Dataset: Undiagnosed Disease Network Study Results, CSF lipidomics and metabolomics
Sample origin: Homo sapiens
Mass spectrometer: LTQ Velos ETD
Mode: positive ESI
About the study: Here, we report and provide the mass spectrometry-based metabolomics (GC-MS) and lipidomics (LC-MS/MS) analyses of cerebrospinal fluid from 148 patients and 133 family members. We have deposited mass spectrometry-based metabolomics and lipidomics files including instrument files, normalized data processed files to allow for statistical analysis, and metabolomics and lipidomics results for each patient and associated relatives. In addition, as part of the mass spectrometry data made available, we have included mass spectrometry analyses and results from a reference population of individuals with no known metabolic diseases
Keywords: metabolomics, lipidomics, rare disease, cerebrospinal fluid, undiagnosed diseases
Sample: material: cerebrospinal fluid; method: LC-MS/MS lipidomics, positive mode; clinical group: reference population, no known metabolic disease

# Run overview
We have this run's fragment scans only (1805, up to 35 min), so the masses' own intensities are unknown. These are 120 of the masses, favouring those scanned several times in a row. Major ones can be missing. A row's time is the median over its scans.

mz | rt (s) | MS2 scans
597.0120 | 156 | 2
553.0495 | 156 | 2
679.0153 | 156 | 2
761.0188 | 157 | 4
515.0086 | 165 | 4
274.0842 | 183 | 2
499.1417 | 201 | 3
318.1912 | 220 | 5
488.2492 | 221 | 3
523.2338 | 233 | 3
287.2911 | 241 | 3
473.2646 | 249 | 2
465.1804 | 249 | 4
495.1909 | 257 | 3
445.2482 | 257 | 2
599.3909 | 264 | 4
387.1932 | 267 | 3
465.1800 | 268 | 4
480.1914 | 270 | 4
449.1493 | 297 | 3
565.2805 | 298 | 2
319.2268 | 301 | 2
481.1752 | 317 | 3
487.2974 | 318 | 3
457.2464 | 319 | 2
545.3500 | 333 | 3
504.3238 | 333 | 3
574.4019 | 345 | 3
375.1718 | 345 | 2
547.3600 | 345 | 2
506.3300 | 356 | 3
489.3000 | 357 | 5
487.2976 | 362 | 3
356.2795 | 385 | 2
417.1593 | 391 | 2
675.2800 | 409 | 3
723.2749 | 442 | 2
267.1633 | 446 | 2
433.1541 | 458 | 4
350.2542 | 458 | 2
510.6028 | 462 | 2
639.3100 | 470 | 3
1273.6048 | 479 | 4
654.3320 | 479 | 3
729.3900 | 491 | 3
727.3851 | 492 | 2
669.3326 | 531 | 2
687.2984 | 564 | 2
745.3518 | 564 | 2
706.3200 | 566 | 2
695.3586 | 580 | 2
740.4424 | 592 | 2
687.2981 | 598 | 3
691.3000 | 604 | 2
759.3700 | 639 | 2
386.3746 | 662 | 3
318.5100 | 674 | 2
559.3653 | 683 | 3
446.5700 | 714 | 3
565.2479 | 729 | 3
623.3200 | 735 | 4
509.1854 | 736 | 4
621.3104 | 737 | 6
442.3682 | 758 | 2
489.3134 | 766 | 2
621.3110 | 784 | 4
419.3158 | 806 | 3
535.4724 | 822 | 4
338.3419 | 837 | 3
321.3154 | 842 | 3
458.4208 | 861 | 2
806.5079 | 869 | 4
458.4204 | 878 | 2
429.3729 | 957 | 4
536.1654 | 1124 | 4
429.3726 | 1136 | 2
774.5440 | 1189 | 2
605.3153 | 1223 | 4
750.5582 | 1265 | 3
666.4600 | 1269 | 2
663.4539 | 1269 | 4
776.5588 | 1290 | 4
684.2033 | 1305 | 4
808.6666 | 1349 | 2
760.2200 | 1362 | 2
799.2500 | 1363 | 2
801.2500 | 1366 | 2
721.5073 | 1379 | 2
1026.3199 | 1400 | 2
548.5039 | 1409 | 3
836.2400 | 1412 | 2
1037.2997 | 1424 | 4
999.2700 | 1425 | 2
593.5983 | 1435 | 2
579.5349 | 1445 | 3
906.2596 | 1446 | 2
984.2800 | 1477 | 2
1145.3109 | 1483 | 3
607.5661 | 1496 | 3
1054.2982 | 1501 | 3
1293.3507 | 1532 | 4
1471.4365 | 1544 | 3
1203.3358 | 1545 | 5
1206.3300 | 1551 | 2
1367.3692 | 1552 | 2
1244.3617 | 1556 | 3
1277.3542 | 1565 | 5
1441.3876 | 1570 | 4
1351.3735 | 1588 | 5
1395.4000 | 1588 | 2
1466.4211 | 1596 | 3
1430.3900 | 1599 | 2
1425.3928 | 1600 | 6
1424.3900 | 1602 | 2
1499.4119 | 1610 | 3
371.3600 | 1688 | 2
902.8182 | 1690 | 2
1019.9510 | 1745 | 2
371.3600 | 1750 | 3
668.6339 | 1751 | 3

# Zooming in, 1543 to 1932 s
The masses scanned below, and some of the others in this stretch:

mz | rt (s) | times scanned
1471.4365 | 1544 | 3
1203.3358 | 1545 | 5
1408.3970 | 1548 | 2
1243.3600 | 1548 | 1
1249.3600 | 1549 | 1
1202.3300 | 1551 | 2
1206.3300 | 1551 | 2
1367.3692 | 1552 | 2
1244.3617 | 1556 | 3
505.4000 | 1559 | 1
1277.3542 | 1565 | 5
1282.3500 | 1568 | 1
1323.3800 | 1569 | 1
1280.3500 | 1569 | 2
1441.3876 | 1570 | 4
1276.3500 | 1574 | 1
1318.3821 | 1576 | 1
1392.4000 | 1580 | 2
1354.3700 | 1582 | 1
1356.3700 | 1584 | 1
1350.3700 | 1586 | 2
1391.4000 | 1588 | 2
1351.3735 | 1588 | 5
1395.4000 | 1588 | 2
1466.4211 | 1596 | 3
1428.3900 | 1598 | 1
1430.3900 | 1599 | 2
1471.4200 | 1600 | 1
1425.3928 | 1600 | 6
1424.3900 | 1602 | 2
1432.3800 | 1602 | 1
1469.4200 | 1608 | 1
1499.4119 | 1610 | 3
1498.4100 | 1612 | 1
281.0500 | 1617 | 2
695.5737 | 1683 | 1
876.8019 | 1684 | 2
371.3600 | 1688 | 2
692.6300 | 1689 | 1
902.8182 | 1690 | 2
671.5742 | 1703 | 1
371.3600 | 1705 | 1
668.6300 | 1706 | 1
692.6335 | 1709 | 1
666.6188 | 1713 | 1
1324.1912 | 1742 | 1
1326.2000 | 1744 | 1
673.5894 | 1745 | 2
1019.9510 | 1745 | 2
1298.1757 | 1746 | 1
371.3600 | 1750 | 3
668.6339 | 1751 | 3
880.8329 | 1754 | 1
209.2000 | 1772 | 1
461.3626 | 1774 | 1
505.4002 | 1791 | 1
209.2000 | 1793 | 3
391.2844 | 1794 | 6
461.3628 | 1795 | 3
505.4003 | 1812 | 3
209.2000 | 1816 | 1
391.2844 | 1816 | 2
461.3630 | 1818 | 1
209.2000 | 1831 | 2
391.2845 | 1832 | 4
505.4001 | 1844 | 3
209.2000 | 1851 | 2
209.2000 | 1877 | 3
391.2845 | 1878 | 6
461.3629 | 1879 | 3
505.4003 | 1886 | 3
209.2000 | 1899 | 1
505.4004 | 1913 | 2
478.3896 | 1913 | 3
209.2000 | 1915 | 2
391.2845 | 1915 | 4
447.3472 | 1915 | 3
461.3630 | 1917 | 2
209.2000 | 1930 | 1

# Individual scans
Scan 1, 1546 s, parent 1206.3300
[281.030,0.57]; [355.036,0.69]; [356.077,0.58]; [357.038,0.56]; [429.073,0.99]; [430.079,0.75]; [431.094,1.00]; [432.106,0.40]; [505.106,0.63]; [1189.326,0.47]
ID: Likely siloxane background ion. A better scan would help confirm this. Estimated probability 0.93.

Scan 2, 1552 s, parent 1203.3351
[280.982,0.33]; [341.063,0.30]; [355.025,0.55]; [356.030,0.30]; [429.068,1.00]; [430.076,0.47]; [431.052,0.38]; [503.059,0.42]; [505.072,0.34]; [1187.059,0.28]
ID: Likely siloxane background ion. A better scan would help confirm this. Estimated probability 0.93.

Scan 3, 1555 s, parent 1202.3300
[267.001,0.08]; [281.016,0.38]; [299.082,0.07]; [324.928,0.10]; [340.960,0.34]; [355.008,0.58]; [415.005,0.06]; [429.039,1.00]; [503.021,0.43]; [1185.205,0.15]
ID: Likely siloxane background ion. A better scan would help confirm this. Estimated probability 0.89.

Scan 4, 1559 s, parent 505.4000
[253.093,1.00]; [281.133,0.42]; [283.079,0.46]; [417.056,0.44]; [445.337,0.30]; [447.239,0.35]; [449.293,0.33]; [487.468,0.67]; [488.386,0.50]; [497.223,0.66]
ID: Tentative composition C30H53N2O4+. A better scan would help confirm this. Much of the strong signal is not assigned to this ion.

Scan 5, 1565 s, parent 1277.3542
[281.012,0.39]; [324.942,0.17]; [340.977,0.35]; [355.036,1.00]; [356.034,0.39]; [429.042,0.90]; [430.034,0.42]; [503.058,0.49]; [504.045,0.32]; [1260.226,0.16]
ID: Likely siloxane background ion. A better scan would help confirm this. Estimated probability 0.93.

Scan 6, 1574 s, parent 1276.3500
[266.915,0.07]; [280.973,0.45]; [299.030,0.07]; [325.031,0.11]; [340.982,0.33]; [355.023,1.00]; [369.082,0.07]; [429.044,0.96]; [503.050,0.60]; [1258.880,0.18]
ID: Likely siloxane background ion. A better scan would help confirm this. Estimated probability 0.91.

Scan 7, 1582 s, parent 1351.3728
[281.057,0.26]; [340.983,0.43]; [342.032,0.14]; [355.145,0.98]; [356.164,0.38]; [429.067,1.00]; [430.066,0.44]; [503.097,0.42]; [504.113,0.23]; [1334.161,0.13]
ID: Likely siloxane background ion. A better scan would help confirm this. Estimated probability 0.93.

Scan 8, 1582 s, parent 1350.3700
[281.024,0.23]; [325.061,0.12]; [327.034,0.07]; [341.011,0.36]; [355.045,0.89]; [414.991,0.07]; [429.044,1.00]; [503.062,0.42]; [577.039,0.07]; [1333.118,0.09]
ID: Likely siloxane background ion. A better scan would help confirm this. Estimated probability 0.93.

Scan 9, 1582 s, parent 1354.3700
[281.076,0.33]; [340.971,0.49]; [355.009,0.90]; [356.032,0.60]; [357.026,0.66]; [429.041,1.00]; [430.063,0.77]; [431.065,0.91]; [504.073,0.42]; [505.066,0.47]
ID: Likely siloxane background ion. A better scan would help confirm this. Estimated probability 0.93.

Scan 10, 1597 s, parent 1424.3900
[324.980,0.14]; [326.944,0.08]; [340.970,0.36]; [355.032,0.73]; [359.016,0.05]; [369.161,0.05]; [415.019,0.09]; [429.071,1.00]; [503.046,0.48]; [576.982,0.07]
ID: Likely siloxane background ion. A better scan would help confirm this. Estimated probability 0.93.

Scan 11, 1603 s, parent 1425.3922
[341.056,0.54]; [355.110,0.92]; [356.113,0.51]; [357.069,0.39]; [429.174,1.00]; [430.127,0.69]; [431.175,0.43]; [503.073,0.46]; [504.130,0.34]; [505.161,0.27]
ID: Likely siloxane background ion. A better scan would help confirm this. Estimated probability 0.93.

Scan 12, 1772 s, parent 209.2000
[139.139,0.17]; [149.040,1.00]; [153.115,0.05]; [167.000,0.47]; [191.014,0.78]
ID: Tentative composition C13H25N2+. A better scan would help confirm this. Much of the strong signal is not assigned to this ion.

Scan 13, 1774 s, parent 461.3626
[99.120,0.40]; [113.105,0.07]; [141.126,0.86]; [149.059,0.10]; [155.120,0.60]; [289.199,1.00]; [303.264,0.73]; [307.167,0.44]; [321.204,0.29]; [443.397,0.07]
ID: Tentative composition C29H49O4+. This ion alone may not settle the call. Much of the strong signal is not assigned to this ion.

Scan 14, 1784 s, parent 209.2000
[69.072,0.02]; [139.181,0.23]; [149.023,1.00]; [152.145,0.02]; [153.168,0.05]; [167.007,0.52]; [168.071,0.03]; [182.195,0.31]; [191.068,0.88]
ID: Tentative composition C13H25N2+. A better scan would help confirm this. Much of the strong signal is not assigned to this ion.

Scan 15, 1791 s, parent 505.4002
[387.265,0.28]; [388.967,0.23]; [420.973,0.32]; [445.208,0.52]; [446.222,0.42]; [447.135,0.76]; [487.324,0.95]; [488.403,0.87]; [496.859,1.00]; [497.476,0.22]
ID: Tentative composition C30H53N2O4+. A better scan would help confirm this. Much of the strong signal is not assigned to this ion.

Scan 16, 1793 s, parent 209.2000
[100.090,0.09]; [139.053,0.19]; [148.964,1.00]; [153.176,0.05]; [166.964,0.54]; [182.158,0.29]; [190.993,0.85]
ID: Tentative composition C13H25N2+. A better scan would help confirm this. Much of the strong signal is not assigned to this ion.

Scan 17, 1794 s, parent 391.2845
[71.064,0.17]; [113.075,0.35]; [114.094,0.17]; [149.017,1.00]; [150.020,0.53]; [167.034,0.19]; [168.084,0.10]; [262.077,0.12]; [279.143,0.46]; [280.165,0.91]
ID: Tentative composition C24H39O4+. Much of the strong signal is not assigned to this ion.

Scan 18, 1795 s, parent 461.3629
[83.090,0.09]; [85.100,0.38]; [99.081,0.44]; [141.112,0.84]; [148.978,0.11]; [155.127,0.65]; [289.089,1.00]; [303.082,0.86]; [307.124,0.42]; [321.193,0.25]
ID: Tentative composition C29H49O4+. This ion alone may not settle the call. Much of the strong signal is not assigned to this ion.

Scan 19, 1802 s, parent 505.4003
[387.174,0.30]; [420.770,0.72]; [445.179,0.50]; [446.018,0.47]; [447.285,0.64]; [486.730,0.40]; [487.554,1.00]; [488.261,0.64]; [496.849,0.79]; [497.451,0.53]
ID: Tentative composition C30H53N2O4+. A better scan would help confirm this. Much of the strong signal is not assigned to this ion.

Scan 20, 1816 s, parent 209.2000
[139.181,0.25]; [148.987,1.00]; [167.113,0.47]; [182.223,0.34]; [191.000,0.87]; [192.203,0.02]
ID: Likely siloxane background ion. A better scan would help confirm this. Estimated probability 0.93.

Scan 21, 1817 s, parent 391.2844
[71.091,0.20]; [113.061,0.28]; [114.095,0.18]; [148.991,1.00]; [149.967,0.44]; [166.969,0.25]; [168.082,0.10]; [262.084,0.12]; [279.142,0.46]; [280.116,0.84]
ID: Tentative composition C24H39O4+. Much of the strong signal is not assigned to this ion.

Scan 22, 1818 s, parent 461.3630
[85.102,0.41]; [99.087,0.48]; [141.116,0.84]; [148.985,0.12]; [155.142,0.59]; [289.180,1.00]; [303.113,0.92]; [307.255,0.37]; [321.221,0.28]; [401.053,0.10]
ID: Tentative composition C29H49O4+. Much of the strong signal is not assigned to this ion.

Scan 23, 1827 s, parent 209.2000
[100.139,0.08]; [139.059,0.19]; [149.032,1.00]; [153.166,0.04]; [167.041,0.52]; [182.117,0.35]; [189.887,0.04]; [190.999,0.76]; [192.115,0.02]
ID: Likely siloxane background ion. A better scan would help confirm this. Estimated probability 0.93.

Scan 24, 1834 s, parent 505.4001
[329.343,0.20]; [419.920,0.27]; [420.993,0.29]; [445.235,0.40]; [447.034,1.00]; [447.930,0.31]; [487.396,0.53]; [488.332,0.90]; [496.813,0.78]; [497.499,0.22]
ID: Tentative composition C30H53N2O4+. A better scan would help confirm this. Much of the strong signal is not assigned to this ion.

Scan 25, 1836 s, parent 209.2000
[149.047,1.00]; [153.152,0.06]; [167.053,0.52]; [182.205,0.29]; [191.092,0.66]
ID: Likely siloxane background ion. Estimated probability 0.95.

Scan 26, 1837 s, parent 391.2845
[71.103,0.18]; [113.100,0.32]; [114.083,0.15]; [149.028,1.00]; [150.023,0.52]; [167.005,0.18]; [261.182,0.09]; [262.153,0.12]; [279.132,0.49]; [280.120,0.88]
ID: Tentative composition C24H39O4+. Much of the strong signal is not assigned to this ion.

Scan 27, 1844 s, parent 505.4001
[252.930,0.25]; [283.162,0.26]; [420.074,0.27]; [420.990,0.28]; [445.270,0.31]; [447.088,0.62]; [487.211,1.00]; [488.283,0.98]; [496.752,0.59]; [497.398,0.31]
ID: Tentative composition C30H53N2O4+. A better scan would help confirm this. Much of the strong signal is not assigned to this ion.

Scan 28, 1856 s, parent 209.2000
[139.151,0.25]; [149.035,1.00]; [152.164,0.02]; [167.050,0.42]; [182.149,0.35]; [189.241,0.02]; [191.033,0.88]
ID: Likely siloxane background ion. A better scan would help confirm this. Estimated probability 0.93.

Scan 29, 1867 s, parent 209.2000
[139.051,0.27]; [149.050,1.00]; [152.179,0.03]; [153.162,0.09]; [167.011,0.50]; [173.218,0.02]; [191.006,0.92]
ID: Likely siloxane background ion. Estimated probability 0.95.

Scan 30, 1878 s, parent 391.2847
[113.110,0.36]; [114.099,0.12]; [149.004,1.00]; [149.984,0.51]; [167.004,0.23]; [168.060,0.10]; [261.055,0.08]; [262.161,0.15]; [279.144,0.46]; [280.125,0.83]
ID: Tentative composition C24H39O4+. A better scan would help confirm this. Much of the strong signal is not assigned to this ion.

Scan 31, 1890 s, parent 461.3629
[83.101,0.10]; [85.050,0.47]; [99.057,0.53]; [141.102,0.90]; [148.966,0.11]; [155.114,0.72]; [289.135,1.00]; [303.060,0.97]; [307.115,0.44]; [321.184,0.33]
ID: Tentative composition C29H49O4+. This ion alone may not settle the call. Much of the strong signal is not assigned to this ion.

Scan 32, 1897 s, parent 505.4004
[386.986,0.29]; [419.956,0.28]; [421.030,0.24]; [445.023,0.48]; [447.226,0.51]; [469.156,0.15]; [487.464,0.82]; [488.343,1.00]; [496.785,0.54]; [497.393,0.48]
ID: Tentative composition C30H53N2O4+. A better scan would help confirm this. Much of the strong signal is not assigned to this ion.

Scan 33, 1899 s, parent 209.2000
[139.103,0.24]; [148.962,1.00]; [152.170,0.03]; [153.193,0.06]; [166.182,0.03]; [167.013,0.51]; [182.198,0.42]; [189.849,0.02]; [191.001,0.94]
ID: Tentative composition C13H25N2+. A better scan would help confirm this. Much of the strong signal is not assigned to this ion.

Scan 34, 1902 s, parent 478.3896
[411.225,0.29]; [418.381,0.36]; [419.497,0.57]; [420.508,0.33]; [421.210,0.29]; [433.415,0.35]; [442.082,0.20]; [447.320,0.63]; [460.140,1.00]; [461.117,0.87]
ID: Tentative composition C29H52NO4+. A better scan would help confirm this. Much of the strong signal is not assigned to this ion.

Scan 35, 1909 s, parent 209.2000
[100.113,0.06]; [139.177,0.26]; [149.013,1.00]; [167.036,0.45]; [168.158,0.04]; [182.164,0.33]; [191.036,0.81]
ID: Tentative composition C13H25N2+. A better scan would help confirm this. Much of the strong signal is not assigned to this ion.

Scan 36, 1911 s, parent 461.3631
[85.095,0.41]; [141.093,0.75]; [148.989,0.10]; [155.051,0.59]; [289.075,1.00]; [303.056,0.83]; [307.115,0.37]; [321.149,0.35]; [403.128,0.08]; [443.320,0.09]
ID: Tentative composition C29H49O4+. This ion alone may not settle the call. Much of the strong signal is not assigned to this ion.

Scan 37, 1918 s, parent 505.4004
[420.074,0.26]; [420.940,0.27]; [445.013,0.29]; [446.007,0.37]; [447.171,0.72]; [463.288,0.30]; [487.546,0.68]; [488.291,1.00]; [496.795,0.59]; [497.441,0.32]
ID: Tentative composition C30H53N2O4+. A better scan would help confirm this. Much of the strong signal is not assigned to this ion.

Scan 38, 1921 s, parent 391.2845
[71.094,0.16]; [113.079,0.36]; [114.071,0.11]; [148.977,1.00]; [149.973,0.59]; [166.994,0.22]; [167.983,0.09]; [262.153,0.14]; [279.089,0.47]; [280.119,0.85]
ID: Tentative composition C24H39O4+. A better scan would help confirm this. Much of the strong signal is not assigned to this ion.

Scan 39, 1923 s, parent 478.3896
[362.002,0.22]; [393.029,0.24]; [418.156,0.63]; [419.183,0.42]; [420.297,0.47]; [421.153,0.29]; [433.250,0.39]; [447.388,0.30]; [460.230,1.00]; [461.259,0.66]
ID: Tentative composition C29H52NO4+. A better scan would help confirm this. Much of the strong signal is not assigned to this ion.

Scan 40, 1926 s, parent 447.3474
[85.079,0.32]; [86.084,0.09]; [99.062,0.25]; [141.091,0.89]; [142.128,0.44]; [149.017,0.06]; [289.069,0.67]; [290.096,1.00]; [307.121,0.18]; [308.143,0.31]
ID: Tentative composition C28H47O4+. A better scan would help confirm this. Much of the strong signal is not assigned to this ion.

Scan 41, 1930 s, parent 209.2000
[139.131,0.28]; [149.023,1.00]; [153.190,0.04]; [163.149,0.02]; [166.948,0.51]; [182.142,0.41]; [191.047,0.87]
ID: Tentative composition C13H25N2+. A better scan would help confirm this. Much of the strong signal is not assigned to this ion.

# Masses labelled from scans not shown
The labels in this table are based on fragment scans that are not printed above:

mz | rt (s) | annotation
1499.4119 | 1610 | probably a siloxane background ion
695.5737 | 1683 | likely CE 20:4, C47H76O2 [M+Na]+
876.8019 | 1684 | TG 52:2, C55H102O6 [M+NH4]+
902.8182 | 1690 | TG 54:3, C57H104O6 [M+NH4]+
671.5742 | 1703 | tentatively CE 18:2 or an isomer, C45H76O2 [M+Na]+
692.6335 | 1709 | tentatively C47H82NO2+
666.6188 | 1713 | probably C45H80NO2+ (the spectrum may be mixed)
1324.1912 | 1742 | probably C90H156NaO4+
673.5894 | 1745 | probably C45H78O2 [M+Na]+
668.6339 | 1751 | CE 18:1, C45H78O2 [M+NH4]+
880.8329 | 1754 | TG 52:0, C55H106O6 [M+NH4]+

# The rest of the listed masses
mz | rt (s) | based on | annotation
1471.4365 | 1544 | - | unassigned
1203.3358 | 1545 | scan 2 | probably a siloxane background ion
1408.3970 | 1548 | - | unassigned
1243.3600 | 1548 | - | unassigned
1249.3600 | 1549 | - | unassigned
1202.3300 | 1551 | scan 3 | probably a siloxane background ion
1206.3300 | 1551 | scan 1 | probably a siloxane background ion
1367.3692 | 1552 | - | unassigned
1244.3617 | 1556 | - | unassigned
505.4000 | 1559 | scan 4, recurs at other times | tentatively C30H53N2O4+ (the spectrum may be mixed) (perhaps background, or a peak's tail)
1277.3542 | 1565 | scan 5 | probably a siloxane background ion
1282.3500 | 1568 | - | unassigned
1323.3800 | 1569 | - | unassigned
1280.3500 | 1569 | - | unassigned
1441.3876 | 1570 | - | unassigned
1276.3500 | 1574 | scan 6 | probably a siloxane background ion
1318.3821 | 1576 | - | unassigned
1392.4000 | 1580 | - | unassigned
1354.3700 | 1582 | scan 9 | probably a siloxane background ion
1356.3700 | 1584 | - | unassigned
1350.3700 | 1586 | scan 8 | probably a siloxane background ion
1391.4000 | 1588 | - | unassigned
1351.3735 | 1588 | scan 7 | probably a siloxane background ion
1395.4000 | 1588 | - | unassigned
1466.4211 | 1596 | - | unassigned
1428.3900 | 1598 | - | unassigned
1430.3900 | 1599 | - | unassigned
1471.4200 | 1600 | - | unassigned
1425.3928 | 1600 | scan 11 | probably a siloxane background ion
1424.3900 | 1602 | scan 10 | probably a siloxane background ion
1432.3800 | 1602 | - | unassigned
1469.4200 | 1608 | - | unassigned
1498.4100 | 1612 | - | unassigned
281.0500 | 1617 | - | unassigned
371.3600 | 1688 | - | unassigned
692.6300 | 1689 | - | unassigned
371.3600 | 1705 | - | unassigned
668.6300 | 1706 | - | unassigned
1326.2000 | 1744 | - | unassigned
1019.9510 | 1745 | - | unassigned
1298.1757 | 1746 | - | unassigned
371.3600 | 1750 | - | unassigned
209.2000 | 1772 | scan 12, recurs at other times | tentatively C13H25N2+ (the spectrum may be mixed) (perhaps background, or a peak's tail)
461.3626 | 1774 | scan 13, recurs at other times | tentatively C29H49O4+ (the spectrum may be mixed) (perhaps background, or a peak's tail)
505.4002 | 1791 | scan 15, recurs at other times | tentatively C30H53N2O4+ (the spectrum may be mixed) (perhaps background, or a peak's tail)
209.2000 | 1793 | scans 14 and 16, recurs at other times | tentatively C13H25N2+ (the spectrum may be mixed) (perhaps background, or a peak's tail)
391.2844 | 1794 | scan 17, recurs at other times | tentatively C24H39O4+ (the spectrum may be mixed) (perhaps background, or a peak's tail)
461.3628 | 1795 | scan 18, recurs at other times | tentatively C29H49O4+ (the spectrum may be mixed) (perhaps background, or a peak's tail)
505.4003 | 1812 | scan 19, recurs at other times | tentatively C30H53N2O4+ (the spectrum may be mixed) (perhaps background, or a peak's tail)
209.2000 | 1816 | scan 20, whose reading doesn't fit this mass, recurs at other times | unassigned (perhaps background, or a peak's tail)
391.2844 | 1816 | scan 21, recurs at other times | tentatively C24H39O4+ (the spectrum may be mixed) (perhaps background, or a peak's tail)
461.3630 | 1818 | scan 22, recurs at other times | tentatively C29H49O4+ (the spectrum may be mixed) (perhaps background, or a peak's tail)
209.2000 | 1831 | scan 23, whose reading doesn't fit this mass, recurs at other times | unassigned (perhaps background, or a peak's tail)
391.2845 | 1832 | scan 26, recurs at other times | tentatively C24H39O4+ (the spectrum may be mixed) (perhaps background, or a peak's tail)
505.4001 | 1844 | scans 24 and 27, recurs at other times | tentatively C30H53N2O4+ (the spectrum may be mixed) (perhaps background, or a peak's tail)
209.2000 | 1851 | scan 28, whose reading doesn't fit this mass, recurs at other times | unassigned (perhaps background, or a peak's tail)
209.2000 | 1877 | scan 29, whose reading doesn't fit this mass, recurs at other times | unassigned (perhaps background, or a peak's tail)
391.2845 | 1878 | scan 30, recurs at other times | tentatively C24H39O4+ (the spectrum may be mixed) (perhaps background, or a peak's tail)
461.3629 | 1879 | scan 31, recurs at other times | tentatively C29H49O4+ (the spectrum may be mixed) (perhaps background, or a peak's tail)
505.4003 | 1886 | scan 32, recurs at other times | tentatively C30H53N2O4+ (the spectrum may be mixed) (perhaps background, or a peak's tail)
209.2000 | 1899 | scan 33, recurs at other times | tentatively C13H25N2+ (the spectrum may be mixed) (perhaps background, or a peak's tail)
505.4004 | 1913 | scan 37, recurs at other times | tentatively C30H53N2O4+ (the spectrum may be mixed) (perhaps background, or a peak's tail)
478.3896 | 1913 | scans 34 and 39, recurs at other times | tentatively C29H52NO4+ (the spectrum may be mixed) (perhaps background, or a peak's tail)
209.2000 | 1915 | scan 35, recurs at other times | tentatively C13H25N2+ (the spectrum may be mixed) (perhaps background, or a peak's tail)
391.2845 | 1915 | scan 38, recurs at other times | tentatively C24H39O4+ (the spectrum may be mixed) (perhaps background, or a peak's tail)
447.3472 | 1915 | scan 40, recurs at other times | tentatively C28H47O4+ (the spectrum may be mixed) (perhaps background, or a peak's tail)
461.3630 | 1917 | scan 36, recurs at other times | tentatively C29H49O4+ (the spectrum may be mixed) (perhaps background, or a peak's tail)
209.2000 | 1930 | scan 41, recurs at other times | tentatively C13H25N2+ (the spectrum may be mixed) (perhaps background, or a peak's tail)